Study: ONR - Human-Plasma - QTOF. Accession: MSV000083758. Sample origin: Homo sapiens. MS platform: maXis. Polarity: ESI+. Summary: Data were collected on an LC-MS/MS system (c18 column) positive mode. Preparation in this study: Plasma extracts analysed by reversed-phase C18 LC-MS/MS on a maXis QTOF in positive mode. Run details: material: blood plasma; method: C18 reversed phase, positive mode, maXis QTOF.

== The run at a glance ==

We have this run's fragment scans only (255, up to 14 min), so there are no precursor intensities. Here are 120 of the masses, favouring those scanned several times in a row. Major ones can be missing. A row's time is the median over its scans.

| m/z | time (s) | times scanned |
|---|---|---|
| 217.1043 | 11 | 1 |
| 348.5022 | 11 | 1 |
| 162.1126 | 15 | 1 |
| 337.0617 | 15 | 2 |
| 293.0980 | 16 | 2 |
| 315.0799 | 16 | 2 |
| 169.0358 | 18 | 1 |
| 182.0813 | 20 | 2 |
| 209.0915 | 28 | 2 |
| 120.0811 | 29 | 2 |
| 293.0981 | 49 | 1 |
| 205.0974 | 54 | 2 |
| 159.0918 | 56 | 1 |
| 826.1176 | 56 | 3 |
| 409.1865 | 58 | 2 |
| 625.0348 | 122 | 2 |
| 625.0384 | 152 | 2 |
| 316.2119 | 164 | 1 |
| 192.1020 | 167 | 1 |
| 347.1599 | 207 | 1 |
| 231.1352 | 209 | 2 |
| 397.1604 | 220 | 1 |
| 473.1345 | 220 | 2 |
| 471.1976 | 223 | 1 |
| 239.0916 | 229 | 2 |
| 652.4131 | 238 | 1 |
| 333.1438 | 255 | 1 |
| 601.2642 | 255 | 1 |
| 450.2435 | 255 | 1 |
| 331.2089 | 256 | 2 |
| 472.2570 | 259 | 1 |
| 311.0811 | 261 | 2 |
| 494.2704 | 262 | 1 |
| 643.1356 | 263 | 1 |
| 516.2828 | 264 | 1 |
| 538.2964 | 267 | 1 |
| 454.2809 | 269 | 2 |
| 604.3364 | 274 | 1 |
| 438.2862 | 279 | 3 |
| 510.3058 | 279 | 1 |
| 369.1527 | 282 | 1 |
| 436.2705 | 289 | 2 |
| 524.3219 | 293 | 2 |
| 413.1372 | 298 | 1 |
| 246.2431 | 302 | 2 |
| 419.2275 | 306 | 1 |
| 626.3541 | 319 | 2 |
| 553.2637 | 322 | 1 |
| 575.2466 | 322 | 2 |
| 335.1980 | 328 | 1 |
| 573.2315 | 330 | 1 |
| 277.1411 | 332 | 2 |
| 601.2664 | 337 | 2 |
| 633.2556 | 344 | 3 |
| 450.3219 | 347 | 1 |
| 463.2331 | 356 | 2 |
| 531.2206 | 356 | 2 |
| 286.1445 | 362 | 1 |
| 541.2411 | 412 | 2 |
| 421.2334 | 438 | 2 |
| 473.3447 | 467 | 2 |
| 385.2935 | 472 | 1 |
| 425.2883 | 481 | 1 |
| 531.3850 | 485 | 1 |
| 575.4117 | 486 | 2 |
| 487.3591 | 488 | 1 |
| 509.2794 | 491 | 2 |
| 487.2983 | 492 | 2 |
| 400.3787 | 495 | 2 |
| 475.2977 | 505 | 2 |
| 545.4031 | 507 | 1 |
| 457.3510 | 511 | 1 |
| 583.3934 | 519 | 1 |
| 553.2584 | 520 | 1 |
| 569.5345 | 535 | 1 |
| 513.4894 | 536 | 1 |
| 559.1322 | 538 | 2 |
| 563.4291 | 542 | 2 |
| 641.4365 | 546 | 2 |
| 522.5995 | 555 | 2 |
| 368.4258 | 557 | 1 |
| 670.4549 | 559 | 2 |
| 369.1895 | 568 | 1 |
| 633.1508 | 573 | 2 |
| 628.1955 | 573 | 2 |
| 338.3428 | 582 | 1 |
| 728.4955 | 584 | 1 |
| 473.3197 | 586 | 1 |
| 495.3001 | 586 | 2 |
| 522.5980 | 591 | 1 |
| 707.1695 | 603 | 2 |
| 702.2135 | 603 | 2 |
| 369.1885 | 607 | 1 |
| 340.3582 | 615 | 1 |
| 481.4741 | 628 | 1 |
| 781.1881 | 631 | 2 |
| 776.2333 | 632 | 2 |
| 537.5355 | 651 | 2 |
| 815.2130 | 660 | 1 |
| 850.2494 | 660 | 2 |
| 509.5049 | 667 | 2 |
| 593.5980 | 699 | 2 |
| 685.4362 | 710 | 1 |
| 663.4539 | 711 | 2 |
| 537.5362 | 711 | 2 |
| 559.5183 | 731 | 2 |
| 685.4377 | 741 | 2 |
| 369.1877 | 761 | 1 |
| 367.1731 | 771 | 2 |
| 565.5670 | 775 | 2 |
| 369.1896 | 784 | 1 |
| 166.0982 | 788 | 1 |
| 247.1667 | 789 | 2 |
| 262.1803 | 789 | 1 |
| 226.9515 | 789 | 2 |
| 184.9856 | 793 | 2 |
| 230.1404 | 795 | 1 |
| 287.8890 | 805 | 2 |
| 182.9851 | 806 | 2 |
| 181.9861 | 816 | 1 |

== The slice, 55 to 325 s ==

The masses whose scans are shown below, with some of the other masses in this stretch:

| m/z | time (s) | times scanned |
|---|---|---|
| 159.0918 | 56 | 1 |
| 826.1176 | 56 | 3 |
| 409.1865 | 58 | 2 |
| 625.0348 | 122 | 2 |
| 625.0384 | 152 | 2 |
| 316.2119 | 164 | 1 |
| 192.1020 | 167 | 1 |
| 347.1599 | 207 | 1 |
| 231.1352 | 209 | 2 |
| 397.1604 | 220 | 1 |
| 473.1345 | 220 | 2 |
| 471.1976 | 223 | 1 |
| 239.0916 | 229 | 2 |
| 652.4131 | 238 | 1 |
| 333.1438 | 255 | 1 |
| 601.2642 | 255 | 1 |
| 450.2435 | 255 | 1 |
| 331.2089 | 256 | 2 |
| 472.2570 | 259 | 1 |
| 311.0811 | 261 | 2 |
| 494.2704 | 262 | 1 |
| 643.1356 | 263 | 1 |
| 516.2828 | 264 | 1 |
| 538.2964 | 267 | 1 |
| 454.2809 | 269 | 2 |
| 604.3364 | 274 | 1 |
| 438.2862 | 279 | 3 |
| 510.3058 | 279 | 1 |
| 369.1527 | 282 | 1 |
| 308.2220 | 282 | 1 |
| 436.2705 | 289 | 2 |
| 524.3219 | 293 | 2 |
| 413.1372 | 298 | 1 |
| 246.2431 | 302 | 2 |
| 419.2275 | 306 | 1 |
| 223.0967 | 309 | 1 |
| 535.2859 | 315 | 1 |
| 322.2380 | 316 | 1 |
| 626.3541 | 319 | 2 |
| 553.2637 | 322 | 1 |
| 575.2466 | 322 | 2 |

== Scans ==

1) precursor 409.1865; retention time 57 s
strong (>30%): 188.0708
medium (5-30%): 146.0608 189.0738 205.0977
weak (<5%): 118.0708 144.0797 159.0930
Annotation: Composition C22H25N4O4+; not identified further.
Assigned peaks: m/z 146.0608 C9H8NO+; m/z 188.0708 C11H10NO2+; m/z 205.0977 C11H13N2O2+

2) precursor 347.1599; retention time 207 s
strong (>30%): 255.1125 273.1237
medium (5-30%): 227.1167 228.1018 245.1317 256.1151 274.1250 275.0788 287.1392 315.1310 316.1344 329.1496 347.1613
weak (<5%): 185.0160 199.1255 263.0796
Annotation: Ion C18H23N2O5+, likely [M+H]+ of C18H22N2O5; structure open.
Assigned peaks: m/z 227.1167 C11H17NO4+•; m/z 228.1018 C14H14NO2+; m/z 255.1125 C15H15N2O2+; m/z 273.1237 C15H17N2O3+; m/z 287.1392 C16H19N2O3+; m/z 329.1496 C18H21N2O4+; m/z 347.1613 C18H23N2O5+ (precursor)

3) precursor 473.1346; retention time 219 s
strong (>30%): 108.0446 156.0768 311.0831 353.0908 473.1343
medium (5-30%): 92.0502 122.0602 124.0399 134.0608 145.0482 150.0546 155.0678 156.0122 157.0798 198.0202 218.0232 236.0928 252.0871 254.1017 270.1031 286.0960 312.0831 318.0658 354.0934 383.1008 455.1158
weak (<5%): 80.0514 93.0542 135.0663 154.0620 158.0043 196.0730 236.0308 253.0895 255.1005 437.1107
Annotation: Ion C18H25N4O9S+, likely [M+H]+ of C18H24N4O9S; structure open.
Chance of each structure for C18H24N4O9S [M+H]+: COc1cc(NS(=O)(=O)c2ccc(NC3OC(CO)C(O)C(O)C3O)cc2)nc(OC)n1 (in silico) 0.18; something else 0.82
Assigned peaks: m/z 92.0502 C6H6N+; m/z 108.0446 C6H6NO+; m/z 122.0602 C7H8NO+; m/z 124.0399 C6H6NO2+; m/z 134.0608 C8H8NO+; m/z 150.0546 C8H8NO2+; m/z 154.0620 C6H8N3O2+; m/z 156.0122 C6H6NO2S+; m/z 156.0768 C6H10N3O2+; m/z 196.0730 C8H10N3O3+; m/z 218.0232 C6H8N3O4S+; m/z 236.0928 C12H14NO4+; m/z 252.0871 C12H14NO5+; m/z 253.0895 C13H17O3S+; m/z 254.1017 C10H14N4O4+•; m/z 286.0960 C9H20NO7S+; m/z 312.0831 C12H14N3O7+; m/z 318.0658 C12H16NO7S+; m/z 353.0908 C13H21O9S+; m/z 383.1008 C18H15N4O6+; m/z 473.1343 C18H25N4O9S+ (precursor)

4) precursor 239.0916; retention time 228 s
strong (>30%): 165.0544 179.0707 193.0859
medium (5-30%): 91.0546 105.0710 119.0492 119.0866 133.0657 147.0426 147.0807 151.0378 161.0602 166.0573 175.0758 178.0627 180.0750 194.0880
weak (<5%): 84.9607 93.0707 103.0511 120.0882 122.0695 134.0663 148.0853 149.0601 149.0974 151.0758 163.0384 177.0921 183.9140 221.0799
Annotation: Ion C12H15O5+, likely [M+H]+ of C12H14O5; structure open.
Chance of each structure for C12H14O5 [M+H]+: 3-carboxy-4-methyl-5-propylene-2-furanpropanoic acid, CC=Cc1oc(CCC(=O)O)c(C(=O)O)c1C 0.35; 3,4-dimethyl-5-carboxyethyl-2-furanacrylic acid, Cc1c(C=CC(=O)O)oc(CCC(=O)O)c1C 0.05; something else 0.60
Assigned peaks: m/z 91.0546 C7H7+; m/z 105.0710 C8H9+; m/z 119.0492 C8H7O+; m/z 119.0866 C9H11+; m/z 133.0657 C9H9O+; m/z 147.0807 C10H11O+; m/z 149.0974 C10H13O+; m/z 161.0602 C10H9O2+; m/z 165.0544 C9H9O3+; m/z 175.0758 C11H11O2+; m/z 178.0627 C10H10O3+•; m/z 179.0707 C10H11O3+; m/z 193.0859 C11H13O3+

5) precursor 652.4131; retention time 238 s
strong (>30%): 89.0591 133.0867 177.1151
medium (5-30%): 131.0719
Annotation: Composition C28H62NO15+; not identified further.
Assigned peaks: m/z 89.0591 C4H9O2+; m/z 133.0867 C6H13O3+; m/z 177.1151 C11H15NO+•

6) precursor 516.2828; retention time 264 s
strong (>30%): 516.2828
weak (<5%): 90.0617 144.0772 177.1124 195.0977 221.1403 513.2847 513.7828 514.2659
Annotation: Tentative composition C22H46NO10S+. This scan alone may not settle the call.

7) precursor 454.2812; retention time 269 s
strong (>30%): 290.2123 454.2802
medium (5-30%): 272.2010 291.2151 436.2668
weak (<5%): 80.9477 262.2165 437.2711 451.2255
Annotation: Ion C24H40NO7+, likely [M+H]+ of C24H39NO7; structure open.
Assigned peaks: m/z 262.2165 C17H28NO+; m/z 272.2010 C18H26NO+; m/z 290.2123 C18H28NO2+; m/z 454.2802 C24H40NO7+ (precursor)

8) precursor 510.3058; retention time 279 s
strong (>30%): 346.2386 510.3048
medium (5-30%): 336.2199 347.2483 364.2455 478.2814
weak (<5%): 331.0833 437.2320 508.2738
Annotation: Tentative composition C25H45NNaO8+. Another ion of the same compound would help confirm this.

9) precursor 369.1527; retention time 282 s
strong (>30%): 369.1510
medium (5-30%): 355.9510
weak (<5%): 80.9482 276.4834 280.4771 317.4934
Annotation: Composition C16H26NaO8+; not identified further. Another ion of the same compound would help confirm this.

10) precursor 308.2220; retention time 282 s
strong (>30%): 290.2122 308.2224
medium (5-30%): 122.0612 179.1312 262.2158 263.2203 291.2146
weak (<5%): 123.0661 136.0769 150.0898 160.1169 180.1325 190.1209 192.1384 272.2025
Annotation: Ion C18H30NO3+, likely [M+H]+ of C18H29NO3; structure open. This scan alone may not settle the call.
Chance of each structure for C18H29NO3 [M+H]+: 1-hydroxy-12-(5-hydroxy-6-methylpyridin-2-yl)dodecan-6-one, Cc1nc(CCCCCCC(=O)CCCCCO)ccc1O 0.05; 12-(4-hydroxyanilino)dodecanoic acid, O=C(O)CCCCCCCCCCCNc1ccc(O)cc1 0.03; O=C(O)CC1(CN2CC3(CCCCC3)CC2=O)CCCCC1 0.03; something else 0.89
Assigned peaks: m/z 122.0612 C7H8NO+; m/z 136.0769 C8H10NO+; m/z 179.1312 C11H17NO+•; m/z 192.1384 C12H18NO+; m/z 272.2025 C18H26NO+; m/z 290.2122 C18H28NO2+; m/z 308.2224 C18H30NO3+ (precursor)

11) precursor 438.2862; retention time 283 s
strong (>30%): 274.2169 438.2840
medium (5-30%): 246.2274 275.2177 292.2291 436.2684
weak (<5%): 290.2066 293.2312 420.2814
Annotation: Tentative composition C24H40NO6+.
Assigned peaks: m/z 274.2169 C18H28NO+; m/z 292.2291 C18H30NO2+; m/z 438.2840 C24H40NO6+ (precursor)

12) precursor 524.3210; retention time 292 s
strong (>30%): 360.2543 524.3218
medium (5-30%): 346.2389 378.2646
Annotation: Ion C28H46NO8+, likely [M+H]+ of C28H45NO8; structure open.
Assigned peaks: m/z 346.2389 C21H32NO3+; m/z 360.2543 C22H34NO3+; m/z 378.2646 C22H36NO4+; m/z 524.3218 C28H46NO8+ (precursor)

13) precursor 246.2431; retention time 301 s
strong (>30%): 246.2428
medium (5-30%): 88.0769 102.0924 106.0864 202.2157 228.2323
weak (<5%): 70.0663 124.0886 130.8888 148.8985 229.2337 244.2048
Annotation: Composition C14H32NO2+; not identified further. This scan alone may not settle the call.
Assigned peaks: m/z 228.2323 C14H30NO+; m/z 246.2428 C14H32NO2+ (precursor)

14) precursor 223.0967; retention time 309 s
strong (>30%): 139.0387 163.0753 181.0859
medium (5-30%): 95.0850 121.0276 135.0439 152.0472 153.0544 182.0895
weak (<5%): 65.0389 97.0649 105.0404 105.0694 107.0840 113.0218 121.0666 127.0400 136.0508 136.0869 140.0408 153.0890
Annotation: Composition C12H15O4+; not identified further.
Assigned peaks: m/z 95.0850 C7H11+; m/z 135.0439 C8H7O2+; m/z 139.0387 C7H7O3+; m/z 152.0472 C8H8O3+•; m/z 153.0544 C8H9O3+; m/z 163.0753 C10H11O2+; m/z 181.0859 C10H13O3+

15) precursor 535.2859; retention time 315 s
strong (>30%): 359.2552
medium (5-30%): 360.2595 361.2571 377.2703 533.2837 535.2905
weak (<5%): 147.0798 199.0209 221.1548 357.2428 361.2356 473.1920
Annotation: Ion C27H44NaO9+, likely [M+Na]+ of C27H44O9; structure open.
Chance of each structure for C27H44O9 [M+Na]+: Pregnanetriol 3a-O-b-glucuronide, CC(O)C1(O)CCC2C3CCC4CC(OC5OC(C(=O)O)C(O)C(O)C5O)CCC4(C)C3CCC21C 0.09; CC(O)C1CCC2C3CC(O)C4CC(OC5OC(C(=O)O)C(O)C(O)C5O)CCC4(C)C3CCC12C 0.04; something else 0.87
Assigned peaks: m/z 199.0209 C6H8NaO6+; m/z 357.2428 C23H33O3+; m/z 359.2552 C21H36NaO3+; m/z 361.2356 C20H34NaO4+; m/z 377.2703 C23H37O4+

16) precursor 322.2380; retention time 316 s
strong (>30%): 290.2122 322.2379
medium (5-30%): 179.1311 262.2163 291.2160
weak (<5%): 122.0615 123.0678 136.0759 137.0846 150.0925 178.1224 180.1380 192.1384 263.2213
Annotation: [M+H]+ of C19H31NO3; a weak lead is methyl 12-(5-hydroxy-6-methyl-2-pyridinyl)dodecanoate, COC(=O)CCCCCCCCCCCc1ccc(O)c(C)n1 or something close to it.
Chance of each structure for C19H31NO3 [M+H]+: methyl 12-(5-hydroxy-6-methyl-2-pyridinyl)dodecanoate, COC(=O)CCCCCCCCCCCc1ccc(O)c(C)n1 0.27; something else 0.73
Assigned peaks: m/z 136.0759 C8H10NO+; m/z 179.1311 C11H17NO+•; m/z 192.1384 C12H18NO+; m/z 262.2163 C17H28NO+; m/z 290.2122 C18H28NO2+; m/z 322.2379 C19H32NO3+ (precursor)

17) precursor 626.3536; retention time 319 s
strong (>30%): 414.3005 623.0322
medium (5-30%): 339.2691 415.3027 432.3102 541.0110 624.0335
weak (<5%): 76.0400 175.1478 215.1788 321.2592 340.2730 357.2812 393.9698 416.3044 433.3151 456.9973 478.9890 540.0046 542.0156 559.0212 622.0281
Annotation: Ion C32H52NO11+, likely [M+H]+ of C32H51NO11; structure open. Some main peaks are unassigned, so the spectrum may be mixed.

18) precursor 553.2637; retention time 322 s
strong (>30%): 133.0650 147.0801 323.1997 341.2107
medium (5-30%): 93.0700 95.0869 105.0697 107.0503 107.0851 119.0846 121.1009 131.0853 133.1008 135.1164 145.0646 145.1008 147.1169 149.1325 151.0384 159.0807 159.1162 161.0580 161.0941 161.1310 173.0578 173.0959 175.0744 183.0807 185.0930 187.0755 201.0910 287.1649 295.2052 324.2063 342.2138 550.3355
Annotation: Ion C28H41O11+, likely [M+H]+ of C28H40O11; structure open. Another ion of the same compound would help confirm this.
Assigned peaks: m/z 93.0700 C7H9+; m/z 105.0697 C8H9+; m/z 107.0503 C7H7O+; m/z 107.0851 C8H11+; m/z 121.1009 C9H13+; m/z 131.0853 C10H11+; m/z 133.0650 C9H9O+; m/z 133.1008 C10H13+; m/z 135.1164 C10H15+; m/z 145.0646 C10H9O+; m/z 145.1008 C11H13+; m/z 147.0801 C10H11O+; m/z 147.1169 C11H15+; m/z 149.1325 C11H17+; m/z 159.0807 C11H11O+; m/z 173.0959 C12H13O+; m/z 183.0807 C13H11O+; m/z 187.0755 C12H11O2+; m/z 201.0910 C13H13O2+; m/z 287.1649 C18H23O3+; m/z 295.2052 C21H27O+; m/z 341.2107 C22H29O3+

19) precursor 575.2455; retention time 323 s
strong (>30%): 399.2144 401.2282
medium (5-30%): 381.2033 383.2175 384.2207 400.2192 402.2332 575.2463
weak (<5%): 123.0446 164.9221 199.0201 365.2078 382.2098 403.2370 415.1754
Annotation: Elutes with scan 18, and the two masses fit one molecule, C28H40O11, as [M+H]+ there and [M+Na]+ here. That would make the ion C28H40NaO11+.
Assigned peaks: m/z 381.2033 C22H30NaO4+; m/z 399.2144 C22H32NaO5+; m/z 575.2463 C28H40NaO11+ (precursor)

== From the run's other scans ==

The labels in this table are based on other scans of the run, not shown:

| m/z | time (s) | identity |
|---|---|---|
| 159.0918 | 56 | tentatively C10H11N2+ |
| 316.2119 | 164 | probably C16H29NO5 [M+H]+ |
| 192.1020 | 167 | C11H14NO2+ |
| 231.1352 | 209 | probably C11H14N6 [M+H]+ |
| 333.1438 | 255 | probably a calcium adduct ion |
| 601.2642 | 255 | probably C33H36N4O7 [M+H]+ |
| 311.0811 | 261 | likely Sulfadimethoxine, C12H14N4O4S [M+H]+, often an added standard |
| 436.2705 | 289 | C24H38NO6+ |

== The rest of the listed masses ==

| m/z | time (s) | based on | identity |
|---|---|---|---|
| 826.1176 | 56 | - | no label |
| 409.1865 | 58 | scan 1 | C22H25N4O4+ |
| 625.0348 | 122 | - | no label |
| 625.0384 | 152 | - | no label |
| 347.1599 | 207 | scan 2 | probably C18H22N2O5 [M+H]+ |
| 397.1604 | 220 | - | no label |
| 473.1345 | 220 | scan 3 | probably C18H24N4O9S [M+H]+ |
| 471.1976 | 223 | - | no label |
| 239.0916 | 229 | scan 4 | probably C12H14O5 [M+H]+ |
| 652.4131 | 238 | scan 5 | C28H62NO15+ |
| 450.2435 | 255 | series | probably an ethoxylated polymer, in a series with steps of C2H4O |
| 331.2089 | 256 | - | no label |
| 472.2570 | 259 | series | probably an ethoxylated polymer, in a series with steps of C2H4O |
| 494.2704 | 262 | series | probably an ethoxylated polymer, in a series with steps of C2H4O |
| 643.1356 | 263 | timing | probably [2M+Na]+ of the molecule that gives 311.0811 (likely Sulfadimethoxine), often an added standard |
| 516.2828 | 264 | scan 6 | tentatively C22H46NO10S+, in a PEG-type series, so probably a contaminant |
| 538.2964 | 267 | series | probably an ethoxylated polymer, in a series with steps of C2H4O |
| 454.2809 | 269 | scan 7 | probably C24H39NO7 [M+H]+ |
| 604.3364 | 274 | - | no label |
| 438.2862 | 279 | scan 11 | tentatively C24H40NO6+ |
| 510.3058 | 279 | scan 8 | tentatively C25H45NNaO8+ |
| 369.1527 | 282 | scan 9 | probably C16H26NaO8+ |
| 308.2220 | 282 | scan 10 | probably C18H29NO3 [M+H]+ |
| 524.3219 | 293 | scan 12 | probably C28H45NO8 [M+H]+ |
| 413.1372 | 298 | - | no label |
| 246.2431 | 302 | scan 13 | probably C14H32NO2+ |
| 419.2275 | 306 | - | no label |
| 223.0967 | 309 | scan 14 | C12H15O4+ |
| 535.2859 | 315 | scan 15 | probably C27H44O9 [M+Na]+ |
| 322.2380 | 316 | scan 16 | tentatively methyl 12-(5-hydroxy-6-methyl-2-pyridinyl)dodecanoate or an isomer, C19H31NO3 [M+H]+ |
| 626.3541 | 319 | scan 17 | probably C32H51NO11 [M+H]+ (the spectrum may be mixed) |
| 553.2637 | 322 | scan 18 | probably C28H40O11 [M+H]+ |
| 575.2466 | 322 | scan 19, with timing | probably [M+Na]+ of the molecule that gives 553.2637 (C28H40O11) |

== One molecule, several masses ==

- At 261 s, 2 masses probably come from one molecule, likely Sulfadimethoxine (C12H14N4O4S), often an added standard: 311.0811 [M+H]+ and 643.1356 [2M+Na]+.
- At 322 s, 2 masses probably come from one molecule, C28H40O11: 553.2637 [M+H]+ and 575.2466 [M+Na]+.